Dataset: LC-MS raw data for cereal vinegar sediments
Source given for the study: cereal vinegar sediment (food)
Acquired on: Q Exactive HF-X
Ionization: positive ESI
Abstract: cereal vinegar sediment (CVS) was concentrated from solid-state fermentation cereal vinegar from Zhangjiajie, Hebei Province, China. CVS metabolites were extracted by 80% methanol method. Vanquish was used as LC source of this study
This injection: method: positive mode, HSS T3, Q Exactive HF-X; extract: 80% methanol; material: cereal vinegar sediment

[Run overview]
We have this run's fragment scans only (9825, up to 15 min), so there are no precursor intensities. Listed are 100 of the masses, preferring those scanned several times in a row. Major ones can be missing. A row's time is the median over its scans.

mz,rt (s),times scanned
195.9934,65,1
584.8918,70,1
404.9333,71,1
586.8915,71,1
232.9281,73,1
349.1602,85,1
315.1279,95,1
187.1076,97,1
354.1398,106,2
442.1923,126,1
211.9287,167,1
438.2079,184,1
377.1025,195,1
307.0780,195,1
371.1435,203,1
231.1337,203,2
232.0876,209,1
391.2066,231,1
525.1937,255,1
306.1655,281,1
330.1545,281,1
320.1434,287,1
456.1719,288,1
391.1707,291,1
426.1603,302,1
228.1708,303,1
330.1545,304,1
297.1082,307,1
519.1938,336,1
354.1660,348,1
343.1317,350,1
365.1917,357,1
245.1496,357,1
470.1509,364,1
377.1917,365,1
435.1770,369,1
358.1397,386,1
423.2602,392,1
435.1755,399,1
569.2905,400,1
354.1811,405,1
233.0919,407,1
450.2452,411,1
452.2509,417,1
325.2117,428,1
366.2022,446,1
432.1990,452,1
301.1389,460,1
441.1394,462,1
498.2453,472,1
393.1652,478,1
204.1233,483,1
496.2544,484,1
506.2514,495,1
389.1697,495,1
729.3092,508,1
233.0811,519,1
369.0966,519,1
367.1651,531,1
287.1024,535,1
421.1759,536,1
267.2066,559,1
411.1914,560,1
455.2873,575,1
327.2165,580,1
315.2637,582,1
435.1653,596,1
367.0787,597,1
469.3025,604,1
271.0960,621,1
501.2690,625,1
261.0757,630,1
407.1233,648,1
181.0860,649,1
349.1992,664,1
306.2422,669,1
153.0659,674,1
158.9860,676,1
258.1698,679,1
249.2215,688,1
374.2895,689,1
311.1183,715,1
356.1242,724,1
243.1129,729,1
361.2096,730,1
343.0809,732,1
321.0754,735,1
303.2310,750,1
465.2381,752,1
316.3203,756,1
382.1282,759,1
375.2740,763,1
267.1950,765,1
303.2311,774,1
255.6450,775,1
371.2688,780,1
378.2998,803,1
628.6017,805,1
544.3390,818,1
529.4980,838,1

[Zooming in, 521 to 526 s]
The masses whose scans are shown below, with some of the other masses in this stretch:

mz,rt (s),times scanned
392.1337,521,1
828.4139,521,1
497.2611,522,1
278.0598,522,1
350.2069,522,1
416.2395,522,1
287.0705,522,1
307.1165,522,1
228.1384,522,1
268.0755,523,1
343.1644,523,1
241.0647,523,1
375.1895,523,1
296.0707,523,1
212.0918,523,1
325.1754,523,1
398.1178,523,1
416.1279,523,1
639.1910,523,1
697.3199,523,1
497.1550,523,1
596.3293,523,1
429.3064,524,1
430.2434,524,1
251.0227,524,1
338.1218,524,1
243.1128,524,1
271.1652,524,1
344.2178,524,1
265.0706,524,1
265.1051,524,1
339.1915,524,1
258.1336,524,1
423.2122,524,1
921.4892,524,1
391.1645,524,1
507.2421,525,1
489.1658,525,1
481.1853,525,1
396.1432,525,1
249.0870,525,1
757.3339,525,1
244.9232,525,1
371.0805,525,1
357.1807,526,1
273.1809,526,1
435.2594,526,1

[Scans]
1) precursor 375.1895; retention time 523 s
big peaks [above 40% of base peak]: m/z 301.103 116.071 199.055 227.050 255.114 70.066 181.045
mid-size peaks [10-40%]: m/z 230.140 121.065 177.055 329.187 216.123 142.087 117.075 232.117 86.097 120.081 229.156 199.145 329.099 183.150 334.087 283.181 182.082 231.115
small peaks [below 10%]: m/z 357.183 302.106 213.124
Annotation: C20H27N2O5+; most likely C20H26N2O5 as [M+H]+. No structure assigned.
Fragment ions:
- 70.066 = C4H8N+
- 86.097 = C5H12N+
- 116.071 = C5H10NO2+
- 120.081 = C8H10N+
- 121.065 = C8H9O+
- 142.087 = C7H12NO2+
- 177.055 = C10H9O3+ loss of C10H18N2O2
- 182.082 = C9H12NO3+ loss of C11H15NO2
- 183.150 = C10H19N2O+ loss of C10H8O4
- 199.145 = C10H19N2O2+ loss of C10H8O3
- 213.124 = C10H17N2O3+ loss of C10H10O2
- 216.123 = C10H18NO4+ loss of C10H9NO
- 229.156 = C11H21N2O3+ loss of C9H6O2
- 230.140 = C11H20NO4+ loss of C9H7NO
- 231.115 = C13H15N2O2+ loss of C7H12O3
- 255.114 = C15H15N2O2+ loss of C5H12O3
- 283.181 = C18H23N2O+ loss of C2H4O4
- 329.187 = C19H25N2O3+ loss of CH2O2
- 357.183 = C20H25N2O4+ loss of H2O

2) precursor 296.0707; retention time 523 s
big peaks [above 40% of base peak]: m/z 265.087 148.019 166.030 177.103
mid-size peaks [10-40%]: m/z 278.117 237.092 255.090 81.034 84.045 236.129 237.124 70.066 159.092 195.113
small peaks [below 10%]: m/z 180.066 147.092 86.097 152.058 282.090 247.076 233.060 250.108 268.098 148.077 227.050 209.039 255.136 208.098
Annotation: Low-mass fragments fit 159.092 C10H11N2+, 147.092 C9H11N2+, 86.097 C5H12N+, 84.045 C4H6NO+, 81.034 C5H5O+, 70.066 C4H8N+. Possible markers: 84.045 (glutamate or glutamine fragment).

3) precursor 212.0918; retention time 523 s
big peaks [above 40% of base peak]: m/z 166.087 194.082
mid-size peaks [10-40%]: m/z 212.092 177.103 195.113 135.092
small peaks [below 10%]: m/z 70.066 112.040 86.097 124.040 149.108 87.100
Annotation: C10H14NO4+; most likely C10H13NO4 as [M+H]+. No structure assigned.
Fragment ions:
- 70.066 = C4H8N+ loss of C6H6O4
- 112.040 = C5H6NO2+ loss of C5H8O2
- 124.040 = C6H6NO2+ loss of C4H8O2
- 166.087 = C9H12NO2+ loss of CH2O2
- 194.082 = C10H12NO3+ loss of H2O
- 212.092 = precursor

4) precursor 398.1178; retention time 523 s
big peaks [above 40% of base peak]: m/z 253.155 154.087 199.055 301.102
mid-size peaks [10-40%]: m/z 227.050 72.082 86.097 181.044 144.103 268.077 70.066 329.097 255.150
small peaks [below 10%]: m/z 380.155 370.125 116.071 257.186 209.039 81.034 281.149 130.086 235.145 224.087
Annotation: Low-mass fragments fit 154.087 C8H12NO2+, 144.103 C7H14NO2+, 116.071 C5H10NO2+, 86.097 C5H12N+, 81.034 C5H5O+, 72.082 C4H10N+, 70.066 C4H8N+. Possible markers: 86.097 (leucine or isoleucine immonium), 70.066 (proline immonium).

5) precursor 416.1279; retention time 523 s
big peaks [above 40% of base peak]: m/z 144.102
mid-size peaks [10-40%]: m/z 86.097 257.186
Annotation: Low-mass fragments fit 144.102 C7H14NO2+, 86.097 C5H12N+. Possible markers: 86.097 (leucine or isoleucine immonium).

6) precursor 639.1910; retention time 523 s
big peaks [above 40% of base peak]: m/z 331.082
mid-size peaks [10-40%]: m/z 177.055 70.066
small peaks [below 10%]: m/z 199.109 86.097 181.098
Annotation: Low-mass fragments fit 86.097 C5H12N+, 70.066 C4H8N+.

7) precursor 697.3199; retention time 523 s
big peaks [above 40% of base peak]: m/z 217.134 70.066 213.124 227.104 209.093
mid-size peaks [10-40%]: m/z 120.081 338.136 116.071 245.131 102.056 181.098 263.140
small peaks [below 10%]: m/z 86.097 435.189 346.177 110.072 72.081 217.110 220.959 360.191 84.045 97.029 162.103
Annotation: Low-mass fragments fit 120.081 C8H10N+, 116.071 C5H10NO2+, 110.072 C5H8N3+, 102.056 C4H8NO2+, 86.097 C5H12N+, 72.081 C4H10N+, 70.066 C4H8N+. Possible markers: 120.081 (phenylalanine immonium), 70.066 (proline immonium).

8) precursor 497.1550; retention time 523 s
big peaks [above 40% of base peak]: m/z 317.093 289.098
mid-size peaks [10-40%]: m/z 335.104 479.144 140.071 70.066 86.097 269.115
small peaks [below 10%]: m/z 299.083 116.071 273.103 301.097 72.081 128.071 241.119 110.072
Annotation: Level 4: C25H25N2O9+.
Fragment ions:
- 70.066 = C4H8N+
- 72.081 = C4H10N+
- 86.097 = C5H12N+
- 116.071 = C5H10NO2+
- 128.071 = C6H10NO2+
- 140.071 = C7H10NO2+
- 241.119 = C11H17N2O4+
- 269.115 = C12H17N2O5+
- 273.103 = C18H13N2O+
- 289.098 = C18H13N2O2+
- 299.083 = C19H11N2O2+ loss of C6H14O7
- 301.097 = C19H13N2O2+ loss of C6H12O7
- 317.093 = C19H13N2O3+ loss of C6H12O6
- 335.104 = C19H15N2O4+ loss of C6H10O5

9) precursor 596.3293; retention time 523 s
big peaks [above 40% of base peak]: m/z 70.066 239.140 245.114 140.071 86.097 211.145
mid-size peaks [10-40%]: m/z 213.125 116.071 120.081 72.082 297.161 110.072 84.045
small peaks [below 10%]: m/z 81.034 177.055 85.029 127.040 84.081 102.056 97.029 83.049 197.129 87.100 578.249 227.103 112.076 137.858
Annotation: Low-mass fragments fit 140.071 C7H10NO2+, 127.040 C6H7O3+, 120.081 C8H10N+, 116.071 C5H10NO2+, 110.072 C5H8N3+, 102.056 C4H8NO2+, 97.029 C5H5O2+, 86.097 C5H12N+, 85.029 C4H5O2+, 84.081 C5H10N+, 84.045 C4H6NO+, 83.049 C5H7O+, 81.034 C5H5O+, 72.082 C4H10N+, 70.066 C4H8N+. Possible markers: 120.081 (phenylalanine immonium), 86.097 (leucine or isoleucine immonium), 70.066 (proline immonium). Candidate ion formulas, none certain: C28H46N5O9+, score 0.14.

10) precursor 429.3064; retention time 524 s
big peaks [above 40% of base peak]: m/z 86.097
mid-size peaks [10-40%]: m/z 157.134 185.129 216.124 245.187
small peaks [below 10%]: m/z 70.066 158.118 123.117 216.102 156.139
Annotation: C21H41N4O5+; most likely C21H40N4O5 as [M+H]+. No structure assigned. Class: Polypeptides.
Fragment ions:
- 70.066 = C4H8N+
- 86.097 = C5H12N+
- 123.117 = C9H15+
- 156.139 = C9H18NO+
- 157.134 = C8H17N2O+
- 158.118 = C8H16NO2+
- 185.129 = C9H17N2O2+
- 216.102 = C13H14NO2+
- 216.124 = C10H18NO4+
- 245.187 = C12H25N2O3+ loss of C9H16N2O2

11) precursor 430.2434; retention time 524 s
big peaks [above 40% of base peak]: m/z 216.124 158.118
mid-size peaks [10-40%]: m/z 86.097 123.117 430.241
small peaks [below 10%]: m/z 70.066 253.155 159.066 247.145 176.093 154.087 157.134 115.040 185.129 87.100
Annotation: Best ion formula, uncertain: C21H36NO8+.
Ranked candidates for C21H35NO8 [M+H]+:
- CC1(C)CC(OC(=O)CCCC(=O)O)CC(C)(C)N1CCOC(=O)CCCC(=O)O (in silico) 0.14
- not listed 0.86
Fragment ions:
- 70.066 = C4H8N+
- 86.097 = C5H12N+
- 115.040 = C5H7O3+
- 123.117 = C9H15+
- 154.087 = C8H12NO2+
- 158.118 = C8H16NO2+
- 159.066 = C7H11O4+
- 176.093 = C7H14NO4+
- 216.124 = C10H18NO4+
- 430.241 = precursor

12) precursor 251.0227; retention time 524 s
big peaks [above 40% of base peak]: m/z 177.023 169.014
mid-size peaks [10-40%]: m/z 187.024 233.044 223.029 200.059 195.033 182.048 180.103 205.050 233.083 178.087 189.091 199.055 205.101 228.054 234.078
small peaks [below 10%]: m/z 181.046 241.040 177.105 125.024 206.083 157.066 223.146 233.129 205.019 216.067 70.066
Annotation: Mass differences fit CO to 223.029, C2H2O3 to 177.023. Low-mass fragments fit 125.024 C6H5O3+. Candidate ion formulas, none certain: C8H11O7S+, score 0.11.

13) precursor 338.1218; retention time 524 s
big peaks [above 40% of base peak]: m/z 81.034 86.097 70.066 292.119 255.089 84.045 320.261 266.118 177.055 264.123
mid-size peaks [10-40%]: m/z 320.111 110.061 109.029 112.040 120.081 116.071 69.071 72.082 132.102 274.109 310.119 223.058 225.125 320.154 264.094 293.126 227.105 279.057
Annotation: Best ion formula, uncertain: C16H20NO7+. This scan alone may not settle the call.
Fragment ions:
- 69.071 = C5H9+
- 70.066 = C4H8N+
- 72.082 = C4H10N+
- 81.034 = C5H5O+
- 84.045 = C4H6NO+
- 86.097 = C5H12N+
- 109.029 = C6H5O2+
- 110.061 = C6H8NO+
- 112.040 = C5H6NO2+
- 116.071 = C5H10NO2+
- 120.081 = C8H10N+
- 132.102 = C6H14NO2+
- 177.055 = C10H9O3+ loss of C6H11NO4
- 255.089 = C15H13NO3+•
- 274.109 = C15H16NO4+ loss of CH2O2 + H2O
- 292.119 = C15H18NO5+ loss of CH2O2
- 293.126 = C15H19NO5+•

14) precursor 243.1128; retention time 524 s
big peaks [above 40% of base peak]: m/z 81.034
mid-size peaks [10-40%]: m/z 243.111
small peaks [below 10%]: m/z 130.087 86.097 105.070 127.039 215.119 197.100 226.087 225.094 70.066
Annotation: Composition C14H15N2O2+; not identified further.
Fragment ions:
- 70.066 = C4H8N+ loss of C10H7NO2
- 81.034 = C5H5O+ loss of C9H10N2O
- 105.070 = C8H9+ loss of C6H6N2O2
- 215.119 = C13H15N2O+ loss of CO
- 226.087 = C14H12NO2+ loss of NH3

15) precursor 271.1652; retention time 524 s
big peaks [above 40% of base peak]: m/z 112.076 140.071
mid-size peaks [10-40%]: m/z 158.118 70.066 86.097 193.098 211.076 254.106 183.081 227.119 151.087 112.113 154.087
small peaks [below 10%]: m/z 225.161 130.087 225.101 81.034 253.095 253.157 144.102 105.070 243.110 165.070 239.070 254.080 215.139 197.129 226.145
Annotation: Composition C13H23N2O4+; not identified further. Class: Carboxylic acids and derivatives.
Fragment ions:
- 70.066 = C4H8N+
- 81.034 = C5H5O+ loss of C8H18N2O3
- 86.097 = C5H12N+ loss of C8H11NO4
- 105.070 = C8H9+ loss of C5H14N2O4
- 112.076 = C6H10NO+ loss of C7H13NO3
- 112.113 = C7H14N+ loss of C6H9NO4
- 130.087 = C6H12NO2+ loss of C7H11NO2
- 140.071 = C7H10NO2+ loss of C6H13NO2
- 144.102 = C7H14NO2+ loss of C6H9NO2
- 151.087 = C8H11N2O+ loss of C5H12O3
- 154.087 = C8H12NO2+ loss of C5H11NO2
- 158.118 = C8H16NO2+ loss of C5H7NO2
- 193.098 = C10H13N2O2+
- 197.129 = C10H17N2O2+ loss of C3H6O2
- 215.139 = C10H19N2O3+ loss of C3H4O
- 225.161 = C12H21N2O2+ loss of CH2O2
- 226.145 = C12H20NO3+ loss of CH3NO
- 253.157 = C13H21N2O3+ loss of H2O

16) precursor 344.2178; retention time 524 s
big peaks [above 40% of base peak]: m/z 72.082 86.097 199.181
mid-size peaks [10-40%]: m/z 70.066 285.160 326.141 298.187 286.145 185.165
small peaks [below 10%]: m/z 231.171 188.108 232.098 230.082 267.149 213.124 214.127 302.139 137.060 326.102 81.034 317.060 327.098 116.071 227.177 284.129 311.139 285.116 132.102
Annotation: C16H30N3O5+; most likely C16H29N3O5 as [M+H]+. No structure assigned.
Fragment ions:
- 70.066 = C4H8N+
- 72.082 = C4H10N+
- 81.034 = C5H5O+
- 86.097 = C5H12N+
- 116.071 = C5H10NO2+
- 132.102 = C6H14NO2+
- 137.060 = C8H9O2+
- 185.165 = C10H21N2O+ loss of C6H9NO4
- 188.108 = C12H14NO+
- 199.181 = C11H23N2O+ loss of C5H7NO4
- 213.124 = C10H17N2O3+ loss of C6H13NO2
- 227.177 = C12H23N2O2+ loss of C4H7NO3
- 231.171 = C11H23N2O3+ loss of C5H7NO2

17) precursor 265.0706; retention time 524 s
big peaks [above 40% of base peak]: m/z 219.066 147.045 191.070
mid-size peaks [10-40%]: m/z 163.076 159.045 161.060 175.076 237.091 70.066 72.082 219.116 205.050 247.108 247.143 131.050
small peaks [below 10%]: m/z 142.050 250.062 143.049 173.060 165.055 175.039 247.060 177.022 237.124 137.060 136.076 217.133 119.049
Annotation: Formula only (level 4): C13H12O6, [M+H]+.
Fragment ions:
- 119.049 = C8H7O+ loss of C5H6O5
- 131.050 = C9H7O+ loss of C4H6O5
- 137.060 = C8H9O2+ loss of C5H4O4
- 143.049 = C10H7O+ loss of C3H6O5
- 147.045 = C9H7O2+ loss of C4H6O4
- 159.045 = C10H7O2+ loss of C3H6O4
- 161.060 = C10H9O2+ loss of C3H4O4
- 163.076 = C10H11O2+ loss of C3H2O4
- 165.055 = C9H9O3+ loss of C4H4O3
- 173.060 = C11H9O2+ loss of C2H4O4
- 175.076 = C11H11O2+ loss of C2H2O4
- 191.070 = C11H11O3+ loss of C2H2O3
- 205.050 = C11H9O4+ loss of C2H4O2
- 219.066 = C12H11O4+ loss of CH2O2

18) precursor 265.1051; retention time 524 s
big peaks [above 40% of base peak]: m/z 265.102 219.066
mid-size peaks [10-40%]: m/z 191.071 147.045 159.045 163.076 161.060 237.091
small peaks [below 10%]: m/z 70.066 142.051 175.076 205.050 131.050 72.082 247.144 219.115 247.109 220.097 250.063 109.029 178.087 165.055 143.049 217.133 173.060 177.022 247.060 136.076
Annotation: Low-mass fragments fit 142.051 C6H8NO3+, 109.029 C6H5O2+, 72.082 C4H10N+, 70.066 C4H8N+. Possible markers: 70.066 (proline immonium).

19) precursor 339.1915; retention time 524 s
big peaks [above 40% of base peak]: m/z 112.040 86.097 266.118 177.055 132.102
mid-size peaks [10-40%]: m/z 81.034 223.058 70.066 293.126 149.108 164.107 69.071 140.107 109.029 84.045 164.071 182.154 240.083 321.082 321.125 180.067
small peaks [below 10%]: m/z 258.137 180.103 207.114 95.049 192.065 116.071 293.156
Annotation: C17H27N2O5+; most likely C17H26N2O5 as [M+H]+. No structure assigned.
Fragment ions:
- 69.071 = C5H9+
- 70.066 = C4H8N+
- 81.034 = C5H5O+
- 84.045 = C4H6NO+
- 86.097 = C5H12N+
- 95.049 = C6H7O+
- 109.029 = C6H5O2+
- 112.040 = C5H6NO2+
- 116.071 = C5H10NO2+
- 132.102 = C6H14NO2+
- 140.107 = C8H14NO+ loss of C9H13NO4
- 149.108 = C9H13N2+ loss of C8H14O5
- 164.071 = C9H10NO2+ loss of C8H17NO3
- 164.107 = C10H14NO+ loss of C7H13NO4
- 177.055 = C10H9O3+ loss of C7H18N2O2
- 180.067 = C9H10NO3+ loss of C8H17NO2
- 180.103 = C10H14NO2+ loss of C7H13NO3
- 182.154 = C11H20NO+ loss of C6H7NO4
- 192.065 = C10H10NO3+ loss of C7H17NO2
- 207.114 = C11H15N2O2+ loss of C6H12O3
- 293.126 = C15H19NO5+•

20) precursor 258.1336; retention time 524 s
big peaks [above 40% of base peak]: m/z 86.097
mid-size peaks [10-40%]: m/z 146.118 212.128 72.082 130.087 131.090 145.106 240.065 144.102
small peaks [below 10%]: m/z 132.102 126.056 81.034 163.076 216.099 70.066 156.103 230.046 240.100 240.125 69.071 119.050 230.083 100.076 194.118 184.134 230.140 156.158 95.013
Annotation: C12H20NO5+; most likely C12H19NO5 as [M+H]+. No structure assigned. Class: Carboxylic acids and derivatives.
Fragment ions:
- 69.071 = C5H9+ loss of C7H11NO5
- 70.066 = C4H8N+ loss of C8H12O5
- 72.082 = C4H10N+ loss of C8H10O5
- 81.034 = C5H5O+ loss of C7H15NO4
- 86.097 = C5H12N+ loss of C7H8O5
- 95.013 = C5H3O2+ loss of C7H17NO3
- 100.076 = C5H10NO+ loss of C7H10O4
- 119.050 = C8H7O+
- 126.056 = C6H8NO2+ loss of C6H12O3
- 130.087 = C6H12NO2+ loss of C6H8O3
- 132.102 = C6H14NO2+ loss of C6H6O3
- 144.102 = C7H14NO2+ loss of C5H6O3
- 146.118 = C7H16NO2+ loss of C5H4O3
- 156.103 = C8H14NO2+ loss of C4H6O3
- 163.076 = C10H11O2+
- 184.134 = C10H18NO2+ loss of C2H2O3
- 194.118 = C11H16NO2+ loss of CH2O2 + H2O
- 212.128 = C11H18NO3+ loss of CH2O2
- 230.140 = C11H20NO4+ loss of CO
- 240.125 = C12H18NO4+ loss of H2O

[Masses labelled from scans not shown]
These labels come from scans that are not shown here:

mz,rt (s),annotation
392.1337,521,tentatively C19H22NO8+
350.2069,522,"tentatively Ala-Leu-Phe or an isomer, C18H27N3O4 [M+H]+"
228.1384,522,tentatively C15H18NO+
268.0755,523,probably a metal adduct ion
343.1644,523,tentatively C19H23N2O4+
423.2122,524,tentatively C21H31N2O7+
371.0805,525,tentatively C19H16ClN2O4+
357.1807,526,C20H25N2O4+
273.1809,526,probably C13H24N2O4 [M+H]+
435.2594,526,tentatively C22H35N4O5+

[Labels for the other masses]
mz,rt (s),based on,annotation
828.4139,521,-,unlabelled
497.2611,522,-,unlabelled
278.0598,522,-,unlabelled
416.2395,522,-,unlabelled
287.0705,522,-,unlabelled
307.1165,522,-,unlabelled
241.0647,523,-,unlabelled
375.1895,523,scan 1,probably C20H26N2O5 [M+H]+
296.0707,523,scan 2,unlabelled
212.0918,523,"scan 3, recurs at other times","probably C10H13NO4 [M+H]+ (perhaps background, or a peak's tail)"
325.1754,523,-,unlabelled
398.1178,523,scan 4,unlabelled
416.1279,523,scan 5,unlabelled
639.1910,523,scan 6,unlabelled
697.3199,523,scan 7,unlabelled
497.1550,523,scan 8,C25H25N2O9+
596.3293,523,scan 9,unlabelled
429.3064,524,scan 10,probably C21H40N4O5 [M+H]+
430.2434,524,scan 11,tentatively C21H36NO8+
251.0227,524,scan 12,unlabelled
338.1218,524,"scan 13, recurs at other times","tentatively C16H20NO7+ (perhaps background, or a peak's tail)"
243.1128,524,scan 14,C14H15N2O2+
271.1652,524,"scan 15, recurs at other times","C13H23N2O4+ (perhaps background, or a peak's tail)"
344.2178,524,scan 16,probably C16H29N3O5 [M+H]+
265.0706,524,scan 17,probably C13H12O6 [M+H]+
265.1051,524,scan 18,unlabelled
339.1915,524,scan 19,probably C17H26N2O5 [M+H]+
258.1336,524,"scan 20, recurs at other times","probably C12H19NO5 [M+H]+ (perhaps background, or a peak's tail)"
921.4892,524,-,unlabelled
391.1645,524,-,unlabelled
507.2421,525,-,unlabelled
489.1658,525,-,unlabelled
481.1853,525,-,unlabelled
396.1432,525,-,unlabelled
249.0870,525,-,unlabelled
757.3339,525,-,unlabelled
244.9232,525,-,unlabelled